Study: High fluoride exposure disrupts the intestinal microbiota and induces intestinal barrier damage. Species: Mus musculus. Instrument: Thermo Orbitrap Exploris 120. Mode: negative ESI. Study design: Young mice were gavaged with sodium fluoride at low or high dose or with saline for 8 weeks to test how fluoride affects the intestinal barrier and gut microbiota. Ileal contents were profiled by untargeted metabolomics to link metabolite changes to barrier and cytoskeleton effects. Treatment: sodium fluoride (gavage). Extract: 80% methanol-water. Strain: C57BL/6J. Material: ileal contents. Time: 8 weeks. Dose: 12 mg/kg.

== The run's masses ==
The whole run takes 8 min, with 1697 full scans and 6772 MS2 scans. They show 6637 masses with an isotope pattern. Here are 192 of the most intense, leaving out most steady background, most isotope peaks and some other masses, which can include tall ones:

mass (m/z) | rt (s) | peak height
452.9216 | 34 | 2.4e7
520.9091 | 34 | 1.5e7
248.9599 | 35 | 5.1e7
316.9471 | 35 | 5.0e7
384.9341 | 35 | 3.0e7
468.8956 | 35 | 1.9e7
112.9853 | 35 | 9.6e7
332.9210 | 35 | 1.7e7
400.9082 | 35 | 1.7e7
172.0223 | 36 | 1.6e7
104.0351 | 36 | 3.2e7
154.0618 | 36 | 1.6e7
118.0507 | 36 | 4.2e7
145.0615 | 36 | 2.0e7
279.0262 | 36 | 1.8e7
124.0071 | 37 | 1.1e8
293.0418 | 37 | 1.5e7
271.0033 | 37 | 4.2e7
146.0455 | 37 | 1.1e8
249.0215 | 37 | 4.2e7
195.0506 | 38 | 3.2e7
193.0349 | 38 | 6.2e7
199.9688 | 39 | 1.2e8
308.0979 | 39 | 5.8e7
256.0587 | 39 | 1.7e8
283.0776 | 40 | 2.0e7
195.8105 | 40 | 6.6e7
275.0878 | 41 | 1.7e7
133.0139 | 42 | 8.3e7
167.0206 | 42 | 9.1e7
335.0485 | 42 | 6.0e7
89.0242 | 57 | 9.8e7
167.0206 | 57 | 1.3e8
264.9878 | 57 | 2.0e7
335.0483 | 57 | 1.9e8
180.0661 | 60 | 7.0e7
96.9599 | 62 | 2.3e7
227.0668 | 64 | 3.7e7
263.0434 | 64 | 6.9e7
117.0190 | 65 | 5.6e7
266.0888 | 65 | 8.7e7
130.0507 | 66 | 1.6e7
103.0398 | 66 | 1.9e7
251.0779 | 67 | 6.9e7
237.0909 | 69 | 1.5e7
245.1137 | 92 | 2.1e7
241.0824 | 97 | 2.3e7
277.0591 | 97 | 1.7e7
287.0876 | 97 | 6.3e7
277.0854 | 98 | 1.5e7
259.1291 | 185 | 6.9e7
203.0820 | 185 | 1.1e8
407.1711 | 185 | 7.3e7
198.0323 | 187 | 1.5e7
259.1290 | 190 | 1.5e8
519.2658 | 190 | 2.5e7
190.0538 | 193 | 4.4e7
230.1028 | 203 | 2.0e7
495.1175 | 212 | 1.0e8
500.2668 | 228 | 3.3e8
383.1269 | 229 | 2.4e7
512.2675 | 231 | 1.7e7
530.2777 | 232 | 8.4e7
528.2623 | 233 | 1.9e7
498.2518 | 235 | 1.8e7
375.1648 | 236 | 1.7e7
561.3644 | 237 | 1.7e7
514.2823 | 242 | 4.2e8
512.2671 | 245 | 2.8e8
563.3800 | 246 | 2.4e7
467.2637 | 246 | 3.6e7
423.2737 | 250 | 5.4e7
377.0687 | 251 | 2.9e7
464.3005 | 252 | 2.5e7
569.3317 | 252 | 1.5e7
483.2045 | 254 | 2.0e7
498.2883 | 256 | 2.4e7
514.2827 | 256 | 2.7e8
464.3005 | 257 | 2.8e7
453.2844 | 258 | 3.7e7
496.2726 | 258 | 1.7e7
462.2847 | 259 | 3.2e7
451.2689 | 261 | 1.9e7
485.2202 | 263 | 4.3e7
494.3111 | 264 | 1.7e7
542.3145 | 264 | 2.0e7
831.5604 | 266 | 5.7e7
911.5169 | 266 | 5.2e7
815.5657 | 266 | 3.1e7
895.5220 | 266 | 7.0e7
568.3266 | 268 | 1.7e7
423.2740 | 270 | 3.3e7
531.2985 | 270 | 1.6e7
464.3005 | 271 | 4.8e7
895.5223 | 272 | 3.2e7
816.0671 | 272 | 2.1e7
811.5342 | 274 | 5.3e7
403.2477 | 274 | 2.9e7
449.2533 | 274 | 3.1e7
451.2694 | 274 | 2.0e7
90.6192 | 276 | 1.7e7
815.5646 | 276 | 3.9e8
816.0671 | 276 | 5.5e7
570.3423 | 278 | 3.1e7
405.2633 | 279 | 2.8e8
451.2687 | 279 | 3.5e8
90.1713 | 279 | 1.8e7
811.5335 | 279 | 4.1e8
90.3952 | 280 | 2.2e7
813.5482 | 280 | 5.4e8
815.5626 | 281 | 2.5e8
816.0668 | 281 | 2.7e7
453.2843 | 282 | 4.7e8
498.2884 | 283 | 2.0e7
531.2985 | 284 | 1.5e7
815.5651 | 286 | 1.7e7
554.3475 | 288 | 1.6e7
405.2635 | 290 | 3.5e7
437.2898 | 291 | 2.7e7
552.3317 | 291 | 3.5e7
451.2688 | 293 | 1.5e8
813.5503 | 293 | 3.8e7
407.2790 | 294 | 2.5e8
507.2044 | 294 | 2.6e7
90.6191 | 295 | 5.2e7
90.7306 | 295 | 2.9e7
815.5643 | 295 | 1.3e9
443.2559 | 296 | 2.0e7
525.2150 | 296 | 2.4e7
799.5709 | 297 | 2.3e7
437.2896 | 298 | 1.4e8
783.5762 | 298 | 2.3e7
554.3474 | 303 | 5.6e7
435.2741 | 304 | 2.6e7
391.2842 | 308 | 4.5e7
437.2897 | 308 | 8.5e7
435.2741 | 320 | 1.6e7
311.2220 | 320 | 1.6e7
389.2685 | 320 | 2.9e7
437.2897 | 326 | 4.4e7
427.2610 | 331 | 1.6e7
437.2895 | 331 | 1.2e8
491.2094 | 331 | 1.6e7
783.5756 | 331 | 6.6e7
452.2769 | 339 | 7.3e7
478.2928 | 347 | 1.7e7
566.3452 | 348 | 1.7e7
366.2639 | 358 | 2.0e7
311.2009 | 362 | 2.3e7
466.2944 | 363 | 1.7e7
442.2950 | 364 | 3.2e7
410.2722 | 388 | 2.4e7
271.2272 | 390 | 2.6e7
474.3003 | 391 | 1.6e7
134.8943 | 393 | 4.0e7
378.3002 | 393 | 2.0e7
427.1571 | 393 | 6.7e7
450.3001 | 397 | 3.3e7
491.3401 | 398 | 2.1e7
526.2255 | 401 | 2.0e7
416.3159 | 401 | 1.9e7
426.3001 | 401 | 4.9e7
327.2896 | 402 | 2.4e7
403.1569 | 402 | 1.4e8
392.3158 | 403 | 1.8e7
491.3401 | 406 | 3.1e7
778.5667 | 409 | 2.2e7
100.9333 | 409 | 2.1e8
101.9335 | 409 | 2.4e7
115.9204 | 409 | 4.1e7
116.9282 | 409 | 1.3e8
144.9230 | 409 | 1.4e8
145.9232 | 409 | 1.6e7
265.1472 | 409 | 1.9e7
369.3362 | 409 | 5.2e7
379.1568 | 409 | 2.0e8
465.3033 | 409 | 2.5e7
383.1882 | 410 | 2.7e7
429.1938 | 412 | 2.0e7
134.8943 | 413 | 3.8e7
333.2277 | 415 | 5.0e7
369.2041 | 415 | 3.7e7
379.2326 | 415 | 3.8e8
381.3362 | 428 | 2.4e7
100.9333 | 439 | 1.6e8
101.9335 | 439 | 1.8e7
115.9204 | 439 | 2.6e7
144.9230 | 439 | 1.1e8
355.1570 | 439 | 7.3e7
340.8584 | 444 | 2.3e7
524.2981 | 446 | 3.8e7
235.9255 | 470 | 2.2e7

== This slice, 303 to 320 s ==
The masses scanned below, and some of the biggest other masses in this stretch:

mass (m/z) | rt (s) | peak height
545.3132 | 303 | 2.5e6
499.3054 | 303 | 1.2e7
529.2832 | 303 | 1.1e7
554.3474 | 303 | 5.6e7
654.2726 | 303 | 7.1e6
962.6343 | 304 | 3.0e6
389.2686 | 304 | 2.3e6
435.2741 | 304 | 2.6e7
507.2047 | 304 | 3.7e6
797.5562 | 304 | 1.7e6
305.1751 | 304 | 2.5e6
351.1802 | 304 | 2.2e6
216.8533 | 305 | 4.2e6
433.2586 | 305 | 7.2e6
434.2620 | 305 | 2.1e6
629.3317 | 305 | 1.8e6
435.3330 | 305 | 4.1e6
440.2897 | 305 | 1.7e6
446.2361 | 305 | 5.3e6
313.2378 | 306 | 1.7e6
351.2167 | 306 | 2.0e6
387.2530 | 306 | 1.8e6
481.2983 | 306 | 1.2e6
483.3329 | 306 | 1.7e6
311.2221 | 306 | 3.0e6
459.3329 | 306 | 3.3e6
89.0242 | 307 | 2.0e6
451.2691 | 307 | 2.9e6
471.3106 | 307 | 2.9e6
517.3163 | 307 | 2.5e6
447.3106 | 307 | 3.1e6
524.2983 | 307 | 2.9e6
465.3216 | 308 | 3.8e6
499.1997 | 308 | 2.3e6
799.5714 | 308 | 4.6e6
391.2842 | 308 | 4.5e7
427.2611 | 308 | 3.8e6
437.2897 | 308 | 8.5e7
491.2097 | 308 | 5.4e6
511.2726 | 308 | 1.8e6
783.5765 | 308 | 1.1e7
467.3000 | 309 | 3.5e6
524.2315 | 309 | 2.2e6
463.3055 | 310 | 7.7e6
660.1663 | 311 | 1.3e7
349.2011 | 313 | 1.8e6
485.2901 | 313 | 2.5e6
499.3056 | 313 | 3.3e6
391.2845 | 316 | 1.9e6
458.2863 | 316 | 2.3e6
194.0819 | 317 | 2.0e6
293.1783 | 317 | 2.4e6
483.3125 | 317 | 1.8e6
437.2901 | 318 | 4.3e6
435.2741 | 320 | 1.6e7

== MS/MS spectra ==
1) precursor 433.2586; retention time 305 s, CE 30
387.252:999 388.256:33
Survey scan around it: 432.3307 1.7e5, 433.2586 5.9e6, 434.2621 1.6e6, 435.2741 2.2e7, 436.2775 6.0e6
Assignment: Tentative composition C25H37O6-.
Assigned peaks:
- 387.252: C24H35O4- loss of CH2O2

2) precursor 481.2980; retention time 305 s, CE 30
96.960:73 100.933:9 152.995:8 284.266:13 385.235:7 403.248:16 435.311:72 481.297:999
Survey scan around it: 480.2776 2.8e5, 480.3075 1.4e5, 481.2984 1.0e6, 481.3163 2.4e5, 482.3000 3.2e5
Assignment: Ion C27H45O5S-, likely [M-H]- of C27H46O5S; structure open.
Candidates for C27H46O5S [M-H]-, with the chance of each:
- larsucosterol, CC(CCCC(C)(C)O)C1CCC2C3CC=C4CC(OS(=O)(=O)O)CCC4(C)C3CCC12C: 0.22
- hydroxycholesterol 24-sulfate, CC(C)C(CCC(C)C1CCC2C3CC=C4CC(O)CCC4(C)C3CCC12C)OS(=O)(=O)O: 0.12
- CC(C)CCCC(C)C1CCC2C3CC4OC45CC(OS(=O)(=O)O)CCC5(C)C3CCC12C: 0.10
- CC(C)CCCC(C)C1CCC2C3C(O)C=C4CC(OS(=O)(=O)O)CCC4(C)C3CCC12C: 0.09
- other: 0.47
Assigned peaks:
- 481.297: precursor
- 435.311: C26H43O5- loss of CH2S
- 403.248: C24H35O5-
- 96.960: HO4S-

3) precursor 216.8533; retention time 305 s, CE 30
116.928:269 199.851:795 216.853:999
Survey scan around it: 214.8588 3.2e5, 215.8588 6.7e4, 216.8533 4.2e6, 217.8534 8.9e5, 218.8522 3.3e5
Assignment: Reads as inorganic or metal-containing ion.

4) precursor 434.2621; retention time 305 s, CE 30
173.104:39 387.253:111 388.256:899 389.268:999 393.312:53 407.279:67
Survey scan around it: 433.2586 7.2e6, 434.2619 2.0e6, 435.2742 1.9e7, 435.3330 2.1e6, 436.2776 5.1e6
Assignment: Tentative composition C25H37O6-. What was isolated is the M+1 isotope of that ion.

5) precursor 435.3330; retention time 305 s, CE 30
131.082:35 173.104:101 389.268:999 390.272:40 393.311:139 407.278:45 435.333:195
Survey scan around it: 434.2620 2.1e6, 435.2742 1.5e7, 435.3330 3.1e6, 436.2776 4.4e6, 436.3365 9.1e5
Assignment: Probably FA 18:2 amide of arginine, C24H44N4O3, as [M-H]-. The spectrum may be mixed.
Assigned peaks:
- 435.333: precursor
- 393.311: C23H41N2O3- loss of CH2N2
- 389.268: C22H35N3O3-•
- 173.104: C6H13N4O2-

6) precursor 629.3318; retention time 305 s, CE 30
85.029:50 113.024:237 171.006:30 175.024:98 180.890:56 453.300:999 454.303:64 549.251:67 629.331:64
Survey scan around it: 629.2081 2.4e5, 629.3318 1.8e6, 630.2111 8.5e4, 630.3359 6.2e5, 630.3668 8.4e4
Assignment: Tentative composition C35H49O10-.
Assigned peaks:
- 629.331: precursor
- 453.300: C29H41O4-
- 175.024: C6H7O6-
- 113.024: C5H5O3-
- 85.029: C4H5O2-

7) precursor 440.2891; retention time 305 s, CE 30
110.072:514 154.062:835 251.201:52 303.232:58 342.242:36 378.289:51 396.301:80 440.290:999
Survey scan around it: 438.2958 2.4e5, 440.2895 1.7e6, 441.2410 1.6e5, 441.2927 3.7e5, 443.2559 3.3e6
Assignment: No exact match. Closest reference: His-CDCA, CC(CCC(=O)NC(Cc1c[nH]cn1)C(=O)O)C1CCC2C3C(O)CC4CC(O)CCC4(C)C3CCC12C ([M-H]- 528.3443), shifted by -88.0524 (-C4H8O2). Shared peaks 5, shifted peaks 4. That gives C26H39N3O3 ([M-H]-).
Assigned peaks:
- 440.290: precursor
- 396.301: C25H38N3O- loss of CO2
- 303.232: C20H31O2-
- 154.062: C6H8N3O2-
- 110.072: C5H8N3-

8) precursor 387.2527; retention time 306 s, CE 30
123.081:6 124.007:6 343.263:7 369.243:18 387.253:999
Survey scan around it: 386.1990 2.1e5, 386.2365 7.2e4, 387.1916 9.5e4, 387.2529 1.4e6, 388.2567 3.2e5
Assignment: Comes out with scan 1, which has this ion among its fragments, so it may be a piece formed before the scan. Without that clue: Ion C24H35O4-, likely [M-H]- of C24H36O4; structure open.
Candidates for C24H36O4 [M-H]-, with the chance of each:
- 7alpha-hydroxy-3-oxochol-4-en-24-oate, CC(CCC(=O)O)C1CCC2C3C(O)CC4=CC(=O)CCC4(C)C3CCC12C: 0.40
- CC(CCC(=O)O)C1CC(=O)C2=C3CCC4CC(O)CCC4(C)C3CCC21C: 0.08
- 1alpha-Hydroxy-25,26,27-trinorvitamin D3 24-carboxylic acid, C=C1C(=CC=C2CCCC3(C)C2CCC3C(C)CCC(=O)O)CC(O)CC1O: 0.05
- other: 0.47
Assigned peaks:
- 387.253: precursor
- 369.243: C24H33O3- loss of H2O
- 343.263: C23H35O2- loss of CO2
- 123.081: C8H11O-

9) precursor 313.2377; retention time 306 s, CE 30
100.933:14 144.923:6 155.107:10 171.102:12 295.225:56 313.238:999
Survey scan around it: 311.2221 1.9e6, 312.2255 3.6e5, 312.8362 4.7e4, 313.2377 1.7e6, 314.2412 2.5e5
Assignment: Ion C18H33O4-, likely [M-H]- of C18H34O4; structure open.

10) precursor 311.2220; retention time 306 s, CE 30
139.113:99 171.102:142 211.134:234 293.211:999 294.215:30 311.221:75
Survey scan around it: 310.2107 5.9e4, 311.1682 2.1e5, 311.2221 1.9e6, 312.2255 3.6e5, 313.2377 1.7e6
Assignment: Ion C18H31O4-, likely [M-H]- of C18H32O4; structure open. Likely class: Fatty Acyls.
Assigned peaks:
- 311.221: precursor
- 293.211: C18H29O3- loss of H2O
- 211.134: C12H19O3-
- 171.102: C9H15O3-
- 139.113: C9H15O-

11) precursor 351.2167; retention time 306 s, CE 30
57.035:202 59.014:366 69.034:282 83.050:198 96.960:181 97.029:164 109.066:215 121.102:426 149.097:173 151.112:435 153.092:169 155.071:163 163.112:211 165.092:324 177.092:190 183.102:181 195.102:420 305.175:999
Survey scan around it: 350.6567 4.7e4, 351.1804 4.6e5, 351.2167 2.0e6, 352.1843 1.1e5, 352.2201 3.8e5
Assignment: Composition C20H31O5-; not identified further.
Assigned peaks:
- 305.175: C18H25O4- loss of C2H6O
- 195.102: C11H15O3-
- 183.102: C10H15O3-
- 177.092: C11H13O2-
- 165.092: C10H13O2-
- 163.112: C11H15O-
- 155.071: C8H11O3-
- 153.092: C9H13O2-
- 151.112: C10H15O-
- 149.097: C10H13O-
- 121.102: C9H13-
- 109.066: C7H9O-
- 97.029: C5H5O2-
- 83.050: C5H7O-
- 69.034: C4H5O-
- 59.014: C2H3O2-
- 57.035: C3H5O-

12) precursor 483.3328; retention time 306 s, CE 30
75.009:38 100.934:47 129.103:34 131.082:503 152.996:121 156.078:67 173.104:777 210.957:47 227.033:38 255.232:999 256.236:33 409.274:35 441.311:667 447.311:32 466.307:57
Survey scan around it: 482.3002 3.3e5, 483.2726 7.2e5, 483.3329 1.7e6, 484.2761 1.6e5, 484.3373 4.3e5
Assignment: Ion C28H43N4O3-, likely [M-H]- of C28H44N4O3; structure open.
Assigned peaks:
- 466.307: C28H40N3O3- loss of NH3
- 441.311: C27H41N2O3- loss of CH2N2
- 255.232: C16H31O2-
- 173.104: C6H13N4O2-
- 156.078: C6H10N3O2-
- 131.082: C5H11N2O2-

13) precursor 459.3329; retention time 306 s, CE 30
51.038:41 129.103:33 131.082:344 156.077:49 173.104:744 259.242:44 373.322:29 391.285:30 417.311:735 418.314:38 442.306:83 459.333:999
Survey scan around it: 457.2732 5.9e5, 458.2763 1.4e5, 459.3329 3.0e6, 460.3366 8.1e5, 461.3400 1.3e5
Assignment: Level 3: related to the [M-H]- ion of Arg-DCA, CC(CCC(=O)NC(CCCN=C(N)N)C(=O)O)C1CCC2C3CCC4CC(O)CCC4(C)C3CC(O)C12C, with -C4H8O2 (-88.0524 Da). 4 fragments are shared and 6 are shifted. Ion C26H43N4O3-, neutral C26H44N4O3. Treat the relationship as a lead only.
Assigned peaks:
- 459.333: precursor
- 442.306: C26H40N3O3- loss of NH3
- 417.311: C25H41N2O3- loss of CH2N2
- 391.285: C25H35N4-
- 373.322: C24H41N2O- loss of C2H2N2O2
- 173.104: C6H13N4O2-
- 156.077: C6H10N3O2-
- 131.082: C5H11N2O2-
- 129.103: C6H13N2O-

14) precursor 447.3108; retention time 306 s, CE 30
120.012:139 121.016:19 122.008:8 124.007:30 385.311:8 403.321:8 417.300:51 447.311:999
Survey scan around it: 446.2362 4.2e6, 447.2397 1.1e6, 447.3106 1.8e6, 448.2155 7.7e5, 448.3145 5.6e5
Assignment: Composition C27H43O5-; not identified further. This scan alone may not settle the call.

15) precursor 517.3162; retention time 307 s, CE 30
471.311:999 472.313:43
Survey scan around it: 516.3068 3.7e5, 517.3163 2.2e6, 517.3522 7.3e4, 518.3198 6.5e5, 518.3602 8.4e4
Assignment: Tentative composition C30H45O7-.
Assigned peaks:
- 471.311: C29H43O5- loss of CH2O2

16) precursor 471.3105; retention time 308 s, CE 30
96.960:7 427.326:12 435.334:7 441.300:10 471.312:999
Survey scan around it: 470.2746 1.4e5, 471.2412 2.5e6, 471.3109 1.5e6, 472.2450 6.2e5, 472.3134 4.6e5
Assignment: Tentative composition C29H43O5-. The spectrum may be mixed.

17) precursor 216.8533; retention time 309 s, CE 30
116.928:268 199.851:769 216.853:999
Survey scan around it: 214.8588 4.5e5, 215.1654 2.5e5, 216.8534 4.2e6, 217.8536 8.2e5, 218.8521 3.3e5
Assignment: Reads as inorganic or metal-containing ion.

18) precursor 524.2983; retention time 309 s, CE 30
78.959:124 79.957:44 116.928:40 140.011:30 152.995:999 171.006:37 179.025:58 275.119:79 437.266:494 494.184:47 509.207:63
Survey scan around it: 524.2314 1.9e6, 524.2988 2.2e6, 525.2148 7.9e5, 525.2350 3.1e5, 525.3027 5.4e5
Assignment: Tentatively the lipid LPS 18:0 (C24H48NO9P, [M-H]-).
Assigned peaks:
- 437.266: C21H42O7P- loss of C3H5NO2
- 152.995: C3H6O5P-
- 78.959: O3P-

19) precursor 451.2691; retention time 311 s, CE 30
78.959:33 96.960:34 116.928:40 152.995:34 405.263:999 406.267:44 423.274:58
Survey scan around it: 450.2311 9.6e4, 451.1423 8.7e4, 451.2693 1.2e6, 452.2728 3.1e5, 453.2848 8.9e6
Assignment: Tentative composition C25H39O7-. Another ion of the same compound would help confirm this.
Assigned peaks:
- 423.274: C24H39O6- loss of CO
- 405.263: C24H37O5- loss of CH2O2

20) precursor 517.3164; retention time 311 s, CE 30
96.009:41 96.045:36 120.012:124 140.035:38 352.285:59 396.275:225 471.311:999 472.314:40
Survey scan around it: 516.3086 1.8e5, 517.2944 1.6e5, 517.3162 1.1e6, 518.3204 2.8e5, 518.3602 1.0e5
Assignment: Tentative composition C30H45O7-. This scan alone may not settle the call.
Assigned peaks:
- 471.311: C29H43O5- loss of CH2O2

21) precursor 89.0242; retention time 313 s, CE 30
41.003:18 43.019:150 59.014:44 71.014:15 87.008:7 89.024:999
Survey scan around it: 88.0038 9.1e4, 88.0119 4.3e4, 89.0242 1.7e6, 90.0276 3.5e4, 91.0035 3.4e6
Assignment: Composition C3H5O3-; not identified further.
Assigned peaks:
- 89.024: precursor
- 71.014: C3H3O2- loss of H2O
- 59.014: C2H3O2- loss of CH2O
- 43.019: C2H3O- loss of CH2O2
- 41.003: C2HO- loss of CH4O2

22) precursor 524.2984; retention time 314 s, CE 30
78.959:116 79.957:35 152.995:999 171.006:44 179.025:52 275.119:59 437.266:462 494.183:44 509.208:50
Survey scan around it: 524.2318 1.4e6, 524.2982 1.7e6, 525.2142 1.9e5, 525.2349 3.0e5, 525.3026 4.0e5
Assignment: [M-H]- of LPS 18:0, C24H48NO9P; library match, given at the level the spectrum supports. The spectrum gives chain length, not branching or attachment site.
Assigned peaks:
- 437.266: C21H42O7P- loss of C3H5NO2
- 171.006: C3H8O6P-
- 152.995: C3H6O5P-
- 78.959: O3P-

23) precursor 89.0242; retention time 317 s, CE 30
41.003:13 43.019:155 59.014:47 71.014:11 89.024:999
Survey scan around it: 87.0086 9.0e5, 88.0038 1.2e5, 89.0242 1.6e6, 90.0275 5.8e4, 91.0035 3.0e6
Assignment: Composition C3H5O3-; not identified further.
Assigned peaks:
- 89.024: precursor
- 71.014: C3H3O2- loss of H2O
- 59.014: C2H3O2- loss of CH2O
- 43.019: C2H3O- loss of CH2O2
- 41.003: C2HO- loss of CH4O2

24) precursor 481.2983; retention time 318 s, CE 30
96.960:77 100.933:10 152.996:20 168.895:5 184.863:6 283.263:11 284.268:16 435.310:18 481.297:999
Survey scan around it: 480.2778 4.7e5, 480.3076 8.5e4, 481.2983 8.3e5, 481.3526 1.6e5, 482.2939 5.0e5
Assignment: Ion C27H45O5S-, likely [M-H]- of C27H46O5S; structure open.
Candidates for C27H46O5S [M-H]-, with the chance of each:
- larsucosterol, CC(CCCC(C)(C)O)C1CCC2C3CC=C4CC(OS(=O)(=O)O)CCC4(C)C3CCC12C: 0.22
- hydroxycholesterol 24-sulfate, CC(C)C(CCC(C)C1CCC2C3CC=C4CC(O)CCC4(C)C3CCC12C)OS(=O)(=O)O: 0.12
- CC(C)CCCC(C)C1CCC2C3CC4OC45CC(OS(=O)(=O)O)CCC5(C)C3CCC12C: 0.10
- CC(C)CCCC(C)C1CCC2C3C(O)C=C4CC(OS(=O)(=O)O)CCC4(C)C3CCC12C: 0.09
- other: 0.47
Assigned peaks:
- 481.297: precursor
- 435.310: C26H43O5- loss of CH2S
- 283.263: C18H35O2-
- 96.960: HO4S-

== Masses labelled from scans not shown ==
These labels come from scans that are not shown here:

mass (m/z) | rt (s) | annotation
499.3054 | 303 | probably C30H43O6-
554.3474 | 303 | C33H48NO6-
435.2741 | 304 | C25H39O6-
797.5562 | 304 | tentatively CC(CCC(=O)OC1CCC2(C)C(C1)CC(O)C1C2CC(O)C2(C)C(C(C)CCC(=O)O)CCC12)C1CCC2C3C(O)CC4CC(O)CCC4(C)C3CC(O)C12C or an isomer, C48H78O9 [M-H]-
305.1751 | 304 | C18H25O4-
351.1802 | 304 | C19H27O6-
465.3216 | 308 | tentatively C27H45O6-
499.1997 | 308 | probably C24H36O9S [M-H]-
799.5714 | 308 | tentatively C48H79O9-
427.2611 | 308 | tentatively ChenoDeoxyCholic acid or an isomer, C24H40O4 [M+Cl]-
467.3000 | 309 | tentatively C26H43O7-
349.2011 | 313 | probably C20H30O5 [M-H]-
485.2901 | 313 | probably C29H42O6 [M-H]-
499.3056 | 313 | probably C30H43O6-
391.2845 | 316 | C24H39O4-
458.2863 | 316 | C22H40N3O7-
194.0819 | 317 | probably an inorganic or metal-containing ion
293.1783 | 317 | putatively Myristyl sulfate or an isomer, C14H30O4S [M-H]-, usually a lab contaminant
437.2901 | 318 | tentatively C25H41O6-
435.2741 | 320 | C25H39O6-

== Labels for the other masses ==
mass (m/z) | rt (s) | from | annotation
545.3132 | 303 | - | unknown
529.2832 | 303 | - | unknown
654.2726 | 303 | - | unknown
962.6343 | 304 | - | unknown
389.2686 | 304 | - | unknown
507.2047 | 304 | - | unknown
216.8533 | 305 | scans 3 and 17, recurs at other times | probably an inorganic or metal-containing ion (perhaps background, or a peak's tail)
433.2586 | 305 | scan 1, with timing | probably [M+HCOO]- of the molecule that gives 387.2530 (C24H36O4)
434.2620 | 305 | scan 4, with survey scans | probably an isotope peak of 433.2586
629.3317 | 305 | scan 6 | tentatively C35H49O10-
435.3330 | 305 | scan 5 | likely FA 18:2 amide of arginine, C24H44N4O3 [M-H]- (the spectrum may be mixed)
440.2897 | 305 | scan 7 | probably C26H39N3O3 [M-H]-
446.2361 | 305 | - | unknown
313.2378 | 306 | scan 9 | probably C18H34O4 [M-H]-
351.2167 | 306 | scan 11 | C20H31O5-
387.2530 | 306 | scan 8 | probably C24H36O4 [M-H]-
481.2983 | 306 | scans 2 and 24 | probably C27H46O5S [M-H]-
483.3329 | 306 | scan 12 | probably C28H44N4O3 [M-H]-
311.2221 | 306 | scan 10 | probably C18H32O4 [M-H]-
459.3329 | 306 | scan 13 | probably C26H44N4O3 [M-H]-
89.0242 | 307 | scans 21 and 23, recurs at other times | C3H5O3- (perhaps background, or a peak's tail)
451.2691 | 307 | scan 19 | tentatively C25H39O7-
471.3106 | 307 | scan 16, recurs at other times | tentatively C29H43O5- (the spectrum may be mixed) (perhaps background, or a peak's tail)
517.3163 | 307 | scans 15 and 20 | tentatively C30H45O7-
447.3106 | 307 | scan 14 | probably C27H43O5-
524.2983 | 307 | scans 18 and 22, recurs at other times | putatively LPS 18:0, C24H48NO9P [M-H]- (perhaps background, or a peak's tail)
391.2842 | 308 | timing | probably [M-H]- of the molecule that gives 427.2611 (tentatively ChenoDeoxyCholic acid or an isomer)
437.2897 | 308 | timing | probably [M+HCOO]- of the molecule that gives 427.2611 (tentatively ChenoDeoxyCholic acid or an isomer)
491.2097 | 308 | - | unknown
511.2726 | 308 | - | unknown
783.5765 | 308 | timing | probably [2M-H]- of the molecule that gives 427.2611 (tentatively ChenoDeoxyCholic acid or an isomer)
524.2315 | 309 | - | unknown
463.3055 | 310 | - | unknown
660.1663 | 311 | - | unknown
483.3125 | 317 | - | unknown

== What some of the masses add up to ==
- At 306 s, 2 masses probably come from one molecule, C24H36O4: 387.2530 [M-H]- and 433.2586 [M+HCOO]-.
- At 308 s, 4 masses probably come from one molecule, tentatively ChenoDeoxyCholic acid or an isomer (C24H40O4): 427.2611 [M+Cl]-, 391.2842 [M-H]-, 437.2897 [M+HCOO]- and 783.5765 [2M-H]-.